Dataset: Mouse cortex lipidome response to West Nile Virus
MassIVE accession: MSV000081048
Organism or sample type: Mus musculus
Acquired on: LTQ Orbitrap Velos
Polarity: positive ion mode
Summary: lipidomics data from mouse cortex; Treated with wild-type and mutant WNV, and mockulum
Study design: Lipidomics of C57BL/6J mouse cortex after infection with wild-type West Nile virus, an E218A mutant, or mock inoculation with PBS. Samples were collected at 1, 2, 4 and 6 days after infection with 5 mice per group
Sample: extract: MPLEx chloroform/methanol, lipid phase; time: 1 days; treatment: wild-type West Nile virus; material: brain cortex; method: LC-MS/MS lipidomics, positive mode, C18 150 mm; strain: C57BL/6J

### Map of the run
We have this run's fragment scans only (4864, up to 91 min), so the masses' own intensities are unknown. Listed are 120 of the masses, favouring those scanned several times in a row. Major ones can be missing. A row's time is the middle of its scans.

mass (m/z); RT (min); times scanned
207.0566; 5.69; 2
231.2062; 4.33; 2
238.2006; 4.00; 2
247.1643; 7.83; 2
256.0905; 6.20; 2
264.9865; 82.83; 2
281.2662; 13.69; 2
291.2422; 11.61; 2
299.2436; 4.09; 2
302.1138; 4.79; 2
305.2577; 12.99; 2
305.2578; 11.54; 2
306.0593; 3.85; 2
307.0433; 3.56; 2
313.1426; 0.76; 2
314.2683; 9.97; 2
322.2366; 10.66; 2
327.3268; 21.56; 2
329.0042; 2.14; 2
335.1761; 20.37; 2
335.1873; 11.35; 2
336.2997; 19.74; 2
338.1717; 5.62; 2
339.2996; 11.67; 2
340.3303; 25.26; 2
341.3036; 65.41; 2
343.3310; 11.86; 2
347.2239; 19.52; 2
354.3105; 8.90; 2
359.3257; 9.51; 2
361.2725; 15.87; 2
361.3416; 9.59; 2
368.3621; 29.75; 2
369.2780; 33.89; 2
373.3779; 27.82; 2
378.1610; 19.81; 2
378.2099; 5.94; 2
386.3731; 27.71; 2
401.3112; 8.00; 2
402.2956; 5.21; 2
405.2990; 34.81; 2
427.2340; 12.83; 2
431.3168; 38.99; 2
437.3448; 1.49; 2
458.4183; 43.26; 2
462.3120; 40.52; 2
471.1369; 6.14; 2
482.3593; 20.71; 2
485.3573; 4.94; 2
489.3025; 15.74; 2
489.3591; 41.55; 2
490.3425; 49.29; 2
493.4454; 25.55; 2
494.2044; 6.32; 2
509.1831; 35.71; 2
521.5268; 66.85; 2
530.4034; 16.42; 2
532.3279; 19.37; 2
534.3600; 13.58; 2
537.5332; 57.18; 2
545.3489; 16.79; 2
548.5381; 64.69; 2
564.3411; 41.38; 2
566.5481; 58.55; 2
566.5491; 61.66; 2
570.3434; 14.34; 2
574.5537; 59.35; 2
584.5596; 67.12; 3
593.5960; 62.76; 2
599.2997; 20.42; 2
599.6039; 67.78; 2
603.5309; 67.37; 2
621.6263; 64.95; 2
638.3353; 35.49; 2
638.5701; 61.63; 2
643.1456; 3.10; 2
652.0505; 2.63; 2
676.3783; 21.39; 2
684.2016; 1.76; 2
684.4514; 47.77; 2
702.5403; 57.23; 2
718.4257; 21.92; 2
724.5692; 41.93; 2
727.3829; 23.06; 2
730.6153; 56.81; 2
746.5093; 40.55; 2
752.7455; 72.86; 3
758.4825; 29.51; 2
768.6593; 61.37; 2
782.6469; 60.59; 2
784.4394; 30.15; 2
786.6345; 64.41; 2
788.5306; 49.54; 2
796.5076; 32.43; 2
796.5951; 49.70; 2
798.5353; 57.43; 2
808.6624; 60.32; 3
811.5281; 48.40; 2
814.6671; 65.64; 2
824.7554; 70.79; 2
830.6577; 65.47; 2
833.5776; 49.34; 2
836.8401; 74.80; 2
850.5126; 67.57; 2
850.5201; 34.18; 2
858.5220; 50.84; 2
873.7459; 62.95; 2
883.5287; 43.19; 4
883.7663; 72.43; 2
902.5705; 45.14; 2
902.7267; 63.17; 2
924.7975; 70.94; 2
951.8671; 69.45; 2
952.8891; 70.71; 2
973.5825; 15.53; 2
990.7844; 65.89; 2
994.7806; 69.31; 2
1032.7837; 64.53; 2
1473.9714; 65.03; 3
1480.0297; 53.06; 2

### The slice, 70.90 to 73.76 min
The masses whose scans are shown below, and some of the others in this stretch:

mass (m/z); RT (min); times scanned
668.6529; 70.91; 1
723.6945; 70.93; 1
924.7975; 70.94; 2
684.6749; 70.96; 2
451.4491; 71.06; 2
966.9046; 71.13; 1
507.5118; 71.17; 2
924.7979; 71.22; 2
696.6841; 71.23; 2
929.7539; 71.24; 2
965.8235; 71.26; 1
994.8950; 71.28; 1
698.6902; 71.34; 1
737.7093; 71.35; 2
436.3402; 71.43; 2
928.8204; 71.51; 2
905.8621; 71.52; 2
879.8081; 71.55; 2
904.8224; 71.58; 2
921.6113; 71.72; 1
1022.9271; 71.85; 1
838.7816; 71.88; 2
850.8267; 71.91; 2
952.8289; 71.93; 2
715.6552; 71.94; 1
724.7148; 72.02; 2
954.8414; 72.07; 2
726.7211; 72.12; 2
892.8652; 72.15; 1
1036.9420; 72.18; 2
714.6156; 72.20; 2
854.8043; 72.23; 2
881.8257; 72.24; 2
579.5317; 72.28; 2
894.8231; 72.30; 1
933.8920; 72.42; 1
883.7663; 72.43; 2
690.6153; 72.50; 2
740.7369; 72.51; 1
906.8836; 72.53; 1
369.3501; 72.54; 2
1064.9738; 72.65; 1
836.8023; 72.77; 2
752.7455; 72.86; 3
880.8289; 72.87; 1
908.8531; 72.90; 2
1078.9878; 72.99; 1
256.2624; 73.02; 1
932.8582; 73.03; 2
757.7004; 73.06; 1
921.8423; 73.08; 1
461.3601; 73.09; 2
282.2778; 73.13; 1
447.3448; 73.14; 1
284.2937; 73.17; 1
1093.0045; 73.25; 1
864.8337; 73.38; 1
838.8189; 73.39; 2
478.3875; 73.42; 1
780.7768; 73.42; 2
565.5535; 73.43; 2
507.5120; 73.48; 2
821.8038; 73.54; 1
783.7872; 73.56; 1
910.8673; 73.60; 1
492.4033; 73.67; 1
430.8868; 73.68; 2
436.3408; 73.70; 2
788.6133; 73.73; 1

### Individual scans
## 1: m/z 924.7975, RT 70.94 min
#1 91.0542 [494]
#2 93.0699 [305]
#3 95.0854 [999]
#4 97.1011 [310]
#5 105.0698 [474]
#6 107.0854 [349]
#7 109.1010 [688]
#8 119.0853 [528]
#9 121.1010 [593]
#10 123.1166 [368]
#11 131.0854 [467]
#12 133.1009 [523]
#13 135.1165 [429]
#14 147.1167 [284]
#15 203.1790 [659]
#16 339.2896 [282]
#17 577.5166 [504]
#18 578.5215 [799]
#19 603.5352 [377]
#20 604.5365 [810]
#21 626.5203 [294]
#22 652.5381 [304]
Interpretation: Lipid: TG 56:6 (C59H102O6, [M+NH4]+). Sum composition; the individual chains are not resolved.
Peak assignments:
  603.5352 C39H71O4+
  577.5166 C37H69O4+
  339.2896 C21H39O3+
  203.1790 C15H23+
  147.1167 C11H15+
  135.1165 C10H15+
  133.1009 C10H13+
  131.0854 C10H11+
  123.1166 C9H15+
  121.1010 C9H13+
  119.0853 C9H11+
  109.1010 C8H13+
  107.0854 C8H11+
  105.0698 C8H9+
  97.1011 C7H13+
  95.0854 C7H11+
  93.0699 C7H9+
  91.0542 C7H7+

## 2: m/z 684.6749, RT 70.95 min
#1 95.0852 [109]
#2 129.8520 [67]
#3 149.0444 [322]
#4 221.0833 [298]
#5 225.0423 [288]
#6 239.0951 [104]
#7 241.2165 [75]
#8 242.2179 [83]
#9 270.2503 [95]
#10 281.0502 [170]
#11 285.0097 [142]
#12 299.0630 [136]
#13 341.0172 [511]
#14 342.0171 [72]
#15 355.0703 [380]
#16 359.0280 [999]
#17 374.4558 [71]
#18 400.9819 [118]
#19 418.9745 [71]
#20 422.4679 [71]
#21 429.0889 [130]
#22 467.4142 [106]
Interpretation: Low-mass fragments fit 149.0444 C5H9O5+, 95.0852 C7H11+. Formula: undetermined. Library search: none.

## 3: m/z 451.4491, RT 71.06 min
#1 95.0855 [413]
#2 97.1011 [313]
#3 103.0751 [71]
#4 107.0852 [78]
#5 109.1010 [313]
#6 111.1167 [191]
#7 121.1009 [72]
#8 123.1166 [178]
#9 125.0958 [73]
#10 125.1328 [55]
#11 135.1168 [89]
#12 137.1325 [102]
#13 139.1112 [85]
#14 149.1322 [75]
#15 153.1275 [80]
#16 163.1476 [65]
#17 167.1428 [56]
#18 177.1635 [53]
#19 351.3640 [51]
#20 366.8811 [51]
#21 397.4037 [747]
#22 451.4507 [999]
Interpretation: Formula only (level 4): ion C30H59O2+; adduct uncertain.
Peak assignments:
  451.4507 precursor
  397.4037 C26H53O2+
  177.1635 C13H21+
  167.1428 C11H19O+
  163.1476 C12H19+
  153.1275 C10H17O+
  149.1322 C11H17+
  139.1112 C9H15O+
  137.1325 C10H17+
  135.1168 C10H15+
  125.1328 C9H17+
  125.0958 C8H13O+
  123.1166 C9H15+
  121.1009 C9H13+
  111.1167 C8H15+
  109.1010 C8H13+
  107.0852 C8H11+
  103.0751 C5H11O2+
  97.1011 C7H13+
  95.0855 C7H11+

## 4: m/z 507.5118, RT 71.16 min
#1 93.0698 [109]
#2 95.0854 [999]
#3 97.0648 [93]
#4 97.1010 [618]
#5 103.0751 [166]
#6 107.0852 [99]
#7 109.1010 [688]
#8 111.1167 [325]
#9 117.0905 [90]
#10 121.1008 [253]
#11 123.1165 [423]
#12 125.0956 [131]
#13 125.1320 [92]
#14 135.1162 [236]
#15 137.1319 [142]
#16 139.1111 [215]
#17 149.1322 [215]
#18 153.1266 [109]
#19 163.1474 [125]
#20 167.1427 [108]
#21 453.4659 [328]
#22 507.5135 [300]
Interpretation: Tentative composition C34H67O2+. (p = 0.52).
Peak assignments:
  507.5135 precursor
  453.4659 C30H61O2+
  167.1427 C11H19O+
  163.1474 C12H19+
  153.1266 C10H17O+
  149.1322 C11H17+
  139.1111 C9H15O+
  137.1319 C10H17+
  135.1162 C10H15+
  125.1320 C9H17+
  125.0956 C8H13O+
  123.1165 C9H15+
  121.1008 C9H13+
  117.0905 C6H13O2+
  111.1167 C8H15+
  109.1010 C8H13+
  107.0852 C8H11+
  103.0751 C5H11O2+
  97.1010 C7H13+
  97.0648 C6H9O+
  95.0854 C7H11+
  93.0698 C7H9+

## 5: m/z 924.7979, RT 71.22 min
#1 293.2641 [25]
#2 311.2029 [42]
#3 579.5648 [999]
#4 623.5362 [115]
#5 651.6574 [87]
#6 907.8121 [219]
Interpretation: Tentative composition C59H106NO6+. Some main peaks are unassigned, so the spectrum may be mixed.

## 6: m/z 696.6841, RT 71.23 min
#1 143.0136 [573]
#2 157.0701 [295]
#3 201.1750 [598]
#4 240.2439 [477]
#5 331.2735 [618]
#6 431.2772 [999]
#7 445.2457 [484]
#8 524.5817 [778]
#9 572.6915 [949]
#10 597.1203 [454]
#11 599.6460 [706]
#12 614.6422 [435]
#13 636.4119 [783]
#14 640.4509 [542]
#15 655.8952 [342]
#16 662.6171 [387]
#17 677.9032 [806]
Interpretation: The ion is C44H90NO4+. A better scan would help confirm this.

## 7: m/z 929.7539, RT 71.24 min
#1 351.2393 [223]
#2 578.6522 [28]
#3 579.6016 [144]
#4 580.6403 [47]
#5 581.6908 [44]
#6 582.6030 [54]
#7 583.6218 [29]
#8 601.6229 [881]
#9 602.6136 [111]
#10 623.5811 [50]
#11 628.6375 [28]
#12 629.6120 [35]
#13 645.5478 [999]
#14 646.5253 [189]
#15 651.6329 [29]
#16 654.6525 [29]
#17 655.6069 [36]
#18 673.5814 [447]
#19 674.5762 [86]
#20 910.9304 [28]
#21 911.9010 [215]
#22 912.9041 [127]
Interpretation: The ion is C59H102NaO6+. A better scan would help confirm this.

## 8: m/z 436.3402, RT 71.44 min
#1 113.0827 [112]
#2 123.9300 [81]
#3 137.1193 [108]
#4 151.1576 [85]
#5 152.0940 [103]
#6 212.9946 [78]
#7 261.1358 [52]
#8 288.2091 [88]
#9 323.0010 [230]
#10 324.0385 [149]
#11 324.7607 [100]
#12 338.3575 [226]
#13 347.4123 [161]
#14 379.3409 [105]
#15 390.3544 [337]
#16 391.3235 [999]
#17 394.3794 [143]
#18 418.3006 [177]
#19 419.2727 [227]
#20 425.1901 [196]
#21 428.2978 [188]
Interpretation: Tentative composition C26H46NO4+. A better scan would help confirm this.

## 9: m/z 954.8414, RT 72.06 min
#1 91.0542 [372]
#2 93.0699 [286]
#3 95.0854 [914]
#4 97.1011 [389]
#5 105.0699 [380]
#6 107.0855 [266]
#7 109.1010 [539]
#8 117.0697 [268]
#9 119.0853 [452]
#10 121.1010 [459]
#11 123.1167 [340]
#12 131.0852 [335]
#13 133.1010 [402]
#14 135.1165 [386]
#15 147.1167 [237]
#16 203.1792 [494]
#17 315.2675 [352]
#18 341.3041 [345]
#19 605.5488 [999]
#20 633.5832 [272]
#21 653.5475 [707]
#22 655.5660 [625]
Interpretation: The ion is C61H112NO6+. (p = 1.00). Likely class: Glycerolipids.
Peak assignments:
  655.5660 C43H75O4+
  653.5475 C43H73O4+
  605.5488 C39H73O4+
  341.3041 C21H41O3+
  315.2675 C22H35O+
  203.1792 C15H23+
  147.1167 C11H15+
  135.1165 C10H15+
  133.1010 C10H13+
  131.0852 C10H11+
  123.1167 C9H15+
  121.1010 C9H13+
  119.0853 C9H11+
  117.0697 C9H9+
  109.1010 C8H13+
  107.0855 C8H11+
  105.0699 C8H9+
  97.1011 C7H13+
  95.0854 C7H11+
  93.0699 C7H9+
  91.0542 C7H7+

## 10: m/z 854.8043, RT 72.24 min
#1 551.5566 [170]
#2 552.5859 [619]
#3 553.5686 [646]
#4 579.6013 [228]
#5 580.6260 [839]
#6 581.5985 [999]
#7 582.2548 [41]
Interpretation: Tentative composition C53H106NO6+. What was isolated is the M+2 isotope of that ion.

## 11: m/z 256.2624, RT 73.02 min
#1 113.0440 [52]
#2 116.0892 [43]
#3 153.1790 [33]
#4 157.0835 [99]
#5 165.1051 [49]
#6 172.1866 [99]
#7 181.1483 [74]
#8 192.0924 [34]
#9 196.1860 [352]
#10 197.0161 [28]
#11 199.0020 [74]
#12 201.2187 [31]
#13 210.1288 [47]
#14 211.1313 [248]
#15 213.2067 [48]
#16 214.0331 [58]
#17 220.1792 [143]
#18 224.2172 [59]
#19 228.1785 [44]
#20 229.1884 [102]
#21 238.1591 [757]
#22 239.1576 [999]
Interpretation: Tentative composition C16H34NO+. Some main peaks are unassigned, so the spectrum may be mixed.

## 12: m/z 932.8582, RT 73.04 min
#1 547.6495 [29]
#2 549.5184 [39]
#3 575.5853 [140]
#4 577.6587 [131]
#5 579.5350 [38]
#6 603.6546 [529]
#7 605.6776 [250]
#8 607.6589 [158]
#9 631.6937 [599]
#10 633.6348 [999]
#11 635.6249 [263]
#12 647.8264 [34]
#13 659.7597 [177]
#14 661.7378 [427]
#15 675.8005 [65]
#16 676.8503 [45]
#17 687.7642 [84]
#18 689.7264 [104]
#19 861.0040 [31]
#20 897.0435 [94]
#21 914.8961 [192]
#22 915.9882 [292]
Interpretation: The ion is C59H114NO6+. A better scan would help confirm this.

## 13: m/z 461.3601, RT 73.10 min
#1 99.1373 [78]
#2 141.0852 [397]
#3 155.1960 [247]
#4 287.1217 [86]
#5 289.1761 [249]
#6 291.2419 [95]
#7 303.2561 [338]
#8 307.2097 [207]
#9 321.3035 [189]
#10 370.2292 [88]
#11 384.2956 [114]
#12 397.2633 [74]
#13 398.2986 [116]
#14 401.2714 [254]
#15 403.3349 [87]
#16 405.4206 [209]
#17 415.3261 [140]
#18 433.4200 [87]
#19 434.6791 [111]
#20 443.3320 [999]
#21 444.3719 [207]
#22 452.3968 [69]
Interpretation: The ion is C29H49O4+. A better scan would help confirm this. Some main peaks are unassigned, so the spectrum may be mixed.

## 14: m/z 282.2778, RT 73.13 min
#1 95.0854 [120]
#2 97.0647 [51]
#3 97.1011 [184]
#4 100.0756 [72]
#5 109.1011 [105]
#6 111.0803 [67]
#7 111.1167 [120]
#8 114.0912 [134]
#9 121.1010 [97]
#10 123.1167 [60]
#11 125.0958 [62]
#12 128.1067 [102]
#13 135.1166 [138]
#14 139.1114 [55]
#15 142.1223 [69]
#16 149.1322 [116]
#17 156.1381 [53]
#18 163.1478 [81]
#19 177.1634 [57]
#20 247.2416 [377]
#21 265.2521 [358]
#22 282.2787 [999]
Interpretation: Tentatively the lipid FA 18:1 amide (C18H35NO, [M+H]+). (p = 0.51).
Peak assignments:
  282.2787 precursor
  265.2521 C18H33O+
  247.2416 C18H31+
  156.1381 C9H18NO+
  149.1322 C11H17+
  142.1223 C8H16NO+
  139.1114 C9H15O+
  135.1166 C10H15+
  128.1067 C7H14NO+
  125.0958 C8H13O+
  123.1167 C9H15+
  121.1010 C9H13+
  114.0912 C6H12NO+
  111.1167 C8H15+
  111.0803 C7H11O+
  109.1011 C8H13+
  100.0756 C5H10NO+
  97.1011 C7H13+
  97.0647 C6H9O+
  95.0854 C7H11+

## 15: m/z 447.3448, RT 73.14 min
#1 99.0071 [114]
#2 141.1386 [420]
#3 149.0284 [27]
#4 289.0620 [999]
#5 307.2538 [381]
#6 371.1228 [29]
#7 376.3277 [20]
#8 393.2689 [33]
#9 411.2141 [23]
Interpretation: Tentative composition C28H47O4+. A better scan would help confirm this. Some main peaks are unassigned, so the spectrum may be mixed.

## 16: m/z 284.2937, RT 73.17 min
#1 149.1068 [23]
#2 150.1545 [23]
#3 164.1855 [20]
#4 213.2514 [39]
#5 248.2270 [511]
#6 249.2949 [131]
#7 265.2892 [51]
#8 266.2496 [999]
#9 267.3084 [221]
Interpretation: Tentative composition C18H38NO+. Some main peaks are unassigned, so the spectrum may be mixed.

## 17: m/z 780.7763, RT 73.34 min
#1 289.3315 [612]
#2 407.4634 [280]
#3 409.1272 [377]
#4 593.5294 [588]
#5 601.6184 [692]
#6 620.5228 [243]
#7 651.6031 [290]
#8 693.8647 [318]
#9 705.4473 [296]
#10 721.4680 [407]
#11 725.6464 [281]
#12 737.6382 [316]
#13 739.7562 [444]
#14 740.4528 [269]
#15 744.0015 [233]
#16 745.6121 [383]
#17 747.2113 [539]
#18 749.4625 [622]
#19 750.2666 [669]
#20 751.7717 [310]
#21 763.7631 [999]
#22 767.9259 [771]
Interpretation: Tentative composition C50H102NO4+. A better scan would help confirm this.

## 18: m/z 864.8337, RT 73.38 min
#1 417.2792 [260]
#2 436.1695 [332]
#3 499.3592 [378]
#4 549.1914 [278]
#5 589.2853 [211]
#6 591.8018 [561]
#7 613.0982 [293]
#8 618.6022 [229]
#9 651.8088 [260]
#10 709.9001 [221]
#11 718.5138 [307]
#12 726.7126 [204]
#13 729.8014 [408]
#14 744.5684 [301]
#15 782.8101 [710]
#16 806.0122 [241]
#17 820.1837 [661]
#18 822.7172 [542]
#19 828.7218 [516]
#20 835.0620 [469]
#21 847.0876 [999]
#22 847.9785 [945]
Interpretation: Tentative composition C55H110NO5+. A better scan would help confirm this.

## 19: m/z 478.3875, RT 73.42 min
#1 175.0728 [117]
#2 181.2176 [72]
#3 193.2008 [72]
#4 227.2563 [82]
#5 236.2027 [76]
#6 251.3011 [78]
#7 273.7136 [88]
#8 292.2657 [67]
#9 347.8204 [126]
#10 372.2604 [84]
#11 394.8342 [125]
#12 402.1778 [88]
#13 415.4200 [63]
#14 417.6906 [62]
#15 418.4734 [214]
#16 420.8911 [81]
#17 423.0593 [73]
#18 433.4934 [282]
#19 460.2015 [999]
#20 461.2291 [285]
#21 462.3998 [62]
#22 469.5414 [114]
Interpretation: Tentative composition C29H52NO4+. A better scan would help confirm this.

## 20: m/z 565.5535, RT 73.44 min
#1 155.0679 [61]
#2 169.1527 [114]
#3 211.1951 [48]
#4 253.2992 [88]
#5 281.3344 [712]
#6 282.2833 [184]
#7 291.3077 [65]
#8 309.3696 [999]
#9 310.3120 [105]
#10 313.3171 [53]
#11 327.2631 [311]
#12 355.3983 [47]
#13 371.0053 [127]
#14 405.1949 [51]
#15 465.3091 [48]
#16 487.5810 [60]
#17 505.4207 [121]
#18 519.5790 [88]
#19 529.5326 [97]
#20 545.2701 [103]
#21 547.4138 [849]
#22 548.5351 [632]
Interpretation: Tentative composition C37H73O3+. A better scan would help confirm this.

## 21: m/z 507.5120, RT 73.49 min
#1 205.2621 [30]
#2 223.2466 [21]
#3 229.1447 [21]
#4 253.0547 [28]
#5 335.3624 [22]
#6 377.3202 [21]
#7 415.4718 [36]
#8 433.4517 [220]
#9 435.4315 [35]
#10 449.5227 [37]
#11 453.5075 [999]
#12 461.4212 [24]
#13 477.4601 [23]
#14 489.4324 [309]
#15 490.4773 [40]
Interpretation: Tentative composition C34H67O2+. A better scan would help confirm this.

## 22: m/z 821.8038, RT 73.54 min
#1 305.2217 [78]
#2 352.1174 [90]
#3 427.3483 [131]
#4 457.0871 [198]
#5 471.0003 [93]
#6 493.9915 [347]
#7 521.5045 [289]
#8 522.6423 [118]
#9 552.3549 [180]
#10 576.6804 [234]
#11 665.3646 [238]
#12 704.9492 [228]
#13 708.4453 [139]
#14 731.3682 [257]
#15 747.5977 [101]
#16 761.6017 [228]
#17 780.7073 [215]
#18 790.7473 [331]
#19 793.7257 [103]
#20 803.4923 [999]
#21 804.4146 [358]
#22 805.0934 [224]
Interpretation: Tentative composition C52H105N2O4+. This ion alone may not settle the call.

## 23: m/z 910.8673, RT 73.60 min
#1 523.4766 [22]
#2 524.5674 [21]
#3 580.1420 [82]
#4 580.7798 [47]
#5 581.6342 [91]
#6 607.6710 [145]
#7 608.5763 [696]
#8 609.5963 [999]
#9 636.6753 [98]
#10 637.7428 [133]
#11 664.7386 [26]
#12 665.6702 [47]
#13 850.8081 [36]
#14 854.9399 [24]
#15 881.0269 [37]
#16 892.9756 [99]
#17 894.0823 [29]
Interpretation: Tentative composition C57H114NO6+. What was isolated is the M+2 isotope of that ion.

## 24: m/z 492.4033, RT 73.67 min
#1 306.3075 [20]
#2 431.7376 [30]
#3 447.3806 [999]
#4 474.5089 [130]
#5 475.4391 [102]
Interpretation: Tentative composition C30H54NO4+.

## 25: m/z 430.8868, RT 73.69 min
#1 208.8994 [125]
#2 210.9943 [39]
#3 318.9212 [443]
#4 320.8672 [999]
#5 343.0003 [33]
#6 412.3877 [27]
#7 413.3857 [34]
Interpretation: Likely inorganic or metal-containing ion. (p = 0.80)

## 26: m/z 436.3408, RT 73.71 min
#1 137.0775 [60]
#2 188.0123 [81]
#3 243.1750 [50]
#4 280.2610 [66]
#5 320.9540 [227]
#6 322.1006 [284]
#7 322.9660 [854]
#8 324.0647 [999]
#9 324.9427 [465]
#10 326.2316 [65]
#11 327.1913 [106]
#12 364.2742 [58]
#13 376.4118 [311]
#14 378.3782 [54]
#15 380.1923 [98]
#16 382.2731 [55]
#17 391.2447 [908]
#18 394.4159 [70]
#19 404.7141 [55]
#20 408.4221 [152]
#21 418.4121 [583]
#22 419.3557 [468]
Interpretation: Tentative composition C26H46NO4+. Some main peaks are unassigned, so the spectrum may be mixed.

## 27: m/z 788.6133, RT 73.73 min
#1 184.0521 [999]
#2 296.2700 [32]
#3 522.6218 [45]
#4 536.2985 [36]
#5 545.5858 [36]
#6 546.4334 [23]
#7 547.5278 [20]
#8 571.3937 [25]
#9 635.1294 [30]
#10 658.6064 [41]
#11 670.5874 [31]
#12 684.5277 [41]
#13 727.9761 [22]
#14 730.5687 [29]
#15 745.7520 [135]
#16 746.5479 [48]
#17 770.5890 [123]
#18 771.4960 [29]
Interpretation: Probably PC 36:1, C44H86NO8P, as [M+H]+. (p = 0.71)

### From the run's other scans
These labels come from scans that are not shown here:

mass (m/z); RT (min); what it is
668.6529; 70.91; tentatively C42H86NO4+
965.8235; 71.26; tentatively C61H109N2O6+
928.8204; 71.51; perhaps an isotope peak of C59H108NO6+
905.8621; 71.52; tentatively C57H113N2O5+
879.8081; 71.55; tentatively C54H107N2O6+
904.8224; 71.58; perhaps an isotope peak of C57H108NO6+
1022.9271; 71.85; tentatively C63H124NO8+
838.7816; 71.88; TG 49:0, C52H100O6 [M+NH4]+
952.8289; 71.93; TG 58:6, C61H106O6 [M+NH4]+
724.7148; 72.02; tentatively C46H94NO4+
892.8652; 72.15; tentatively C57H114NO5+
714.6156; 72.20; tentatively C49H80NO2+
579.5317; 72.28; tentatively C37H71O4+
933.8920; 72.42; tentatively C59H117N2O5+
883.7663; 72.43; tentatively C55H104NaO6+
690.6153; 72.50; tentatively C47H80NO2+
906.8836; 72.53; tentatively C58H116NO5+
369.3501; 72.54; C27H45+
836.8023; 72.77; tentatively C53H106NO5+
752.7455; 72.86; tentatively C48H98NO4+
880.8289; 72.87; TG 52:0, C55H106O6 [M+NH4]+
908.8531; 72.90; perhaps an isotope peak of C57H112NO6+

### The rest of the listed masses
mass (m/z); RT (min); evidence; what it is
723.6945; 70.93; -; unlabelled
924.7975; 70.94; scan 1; TG 56:6, C59H102O6 [M+NH4]+
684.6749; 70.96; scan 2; unlabelled
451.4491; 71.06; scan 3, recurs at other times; C30H59O2+ (perhaps background, or a peak's tail)
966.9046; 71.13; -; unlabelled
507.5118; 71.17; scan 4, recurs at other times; tentatively C34H67O2+ (perhaps background, or a peak's tail)
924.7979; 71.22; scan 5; tentatively C59H106NO6+ (the spectrum may be mixed)
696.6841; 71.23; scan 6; probably C44H90NO4+
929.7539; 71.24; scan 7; probably C59H102NaO6+
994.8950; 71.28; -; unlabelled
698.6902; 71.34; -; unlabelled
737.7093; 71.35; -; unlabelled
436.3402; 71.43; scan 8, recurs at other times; tentatively C26H46NO4+ (perhaps background, or a peak's tail)
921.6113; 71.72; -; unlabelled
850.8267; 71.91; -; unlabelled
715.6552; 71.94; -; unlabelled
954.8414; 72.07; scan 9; C61H112NO6+
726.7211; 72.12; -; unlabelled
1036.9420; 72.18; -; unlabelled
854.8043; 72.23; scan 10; perhaps an isotope peak of C53H106NO6+
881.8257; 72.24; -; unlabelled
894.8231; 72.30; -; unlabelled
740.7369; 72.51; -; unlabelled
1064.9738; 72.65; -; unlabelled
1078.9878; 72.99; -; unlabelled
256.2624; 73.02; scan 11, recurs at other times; tentatively C16H34NO+ (the spectrum may be mixed) (perhaps background, or a peak's tail)
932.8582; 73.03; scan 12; probably C59H114NO6+
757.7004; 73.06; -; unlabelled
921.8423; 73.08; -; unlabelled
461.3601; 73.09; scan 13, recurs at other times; probably C29H49O4+ (the spectrum may be mixed) (perhaps background, or a peak's tail)
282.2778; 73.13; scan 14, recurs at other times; tentatively FA 18:1 amide, C18H35NO [M+H]+, usually a lab contaminant (perhaps background, or a peak's tail)
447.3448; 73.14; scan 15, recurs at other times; tentatively C28H47O4+ (the spectrum may be mixed) (perhaps background, or a peak's tail)
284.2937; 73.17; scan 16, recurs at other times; tentatively C18H38NO+ (the spectrum may be mixed) (perhaps background, or a peak's tail)
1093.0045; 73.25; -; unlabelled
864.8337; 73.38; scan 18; tentatively C55H110NO5+
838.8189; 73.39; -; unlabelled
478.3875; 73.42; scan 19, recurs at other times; tentatively C29H52NO4+ (perhaps background, or a peak's tail)
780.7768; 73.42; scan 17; tentatively C50H102NO4+
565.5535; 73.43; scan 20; tentatively C37H73O3+
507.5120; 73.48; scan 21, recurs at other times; tentatively C34H67O2+ (perhaps background, or a peak's tail)
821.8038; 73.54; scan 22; tentatively C52H105N2O4+
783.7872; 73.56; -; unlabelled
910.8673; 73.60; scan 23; perhaps an isotope peak of C57H114NO6+
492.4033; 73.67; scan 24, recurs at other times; tentatively C30H54NO4+ (perhaps background, or a peak's tail)
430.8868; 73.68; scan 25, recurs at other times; probably an inorganic or metal-containing ion (perhaps background, or a peak's tail)
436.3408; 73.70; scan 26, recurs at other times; tentatively C26H46NO4+ (the spectrum may be mixed) (perhaps background, or a peak's tail)
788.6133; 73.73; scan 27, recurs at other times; likely PC 36:1, C44H86NO8P [M+H]+ (perhaps background, or a peak's tail)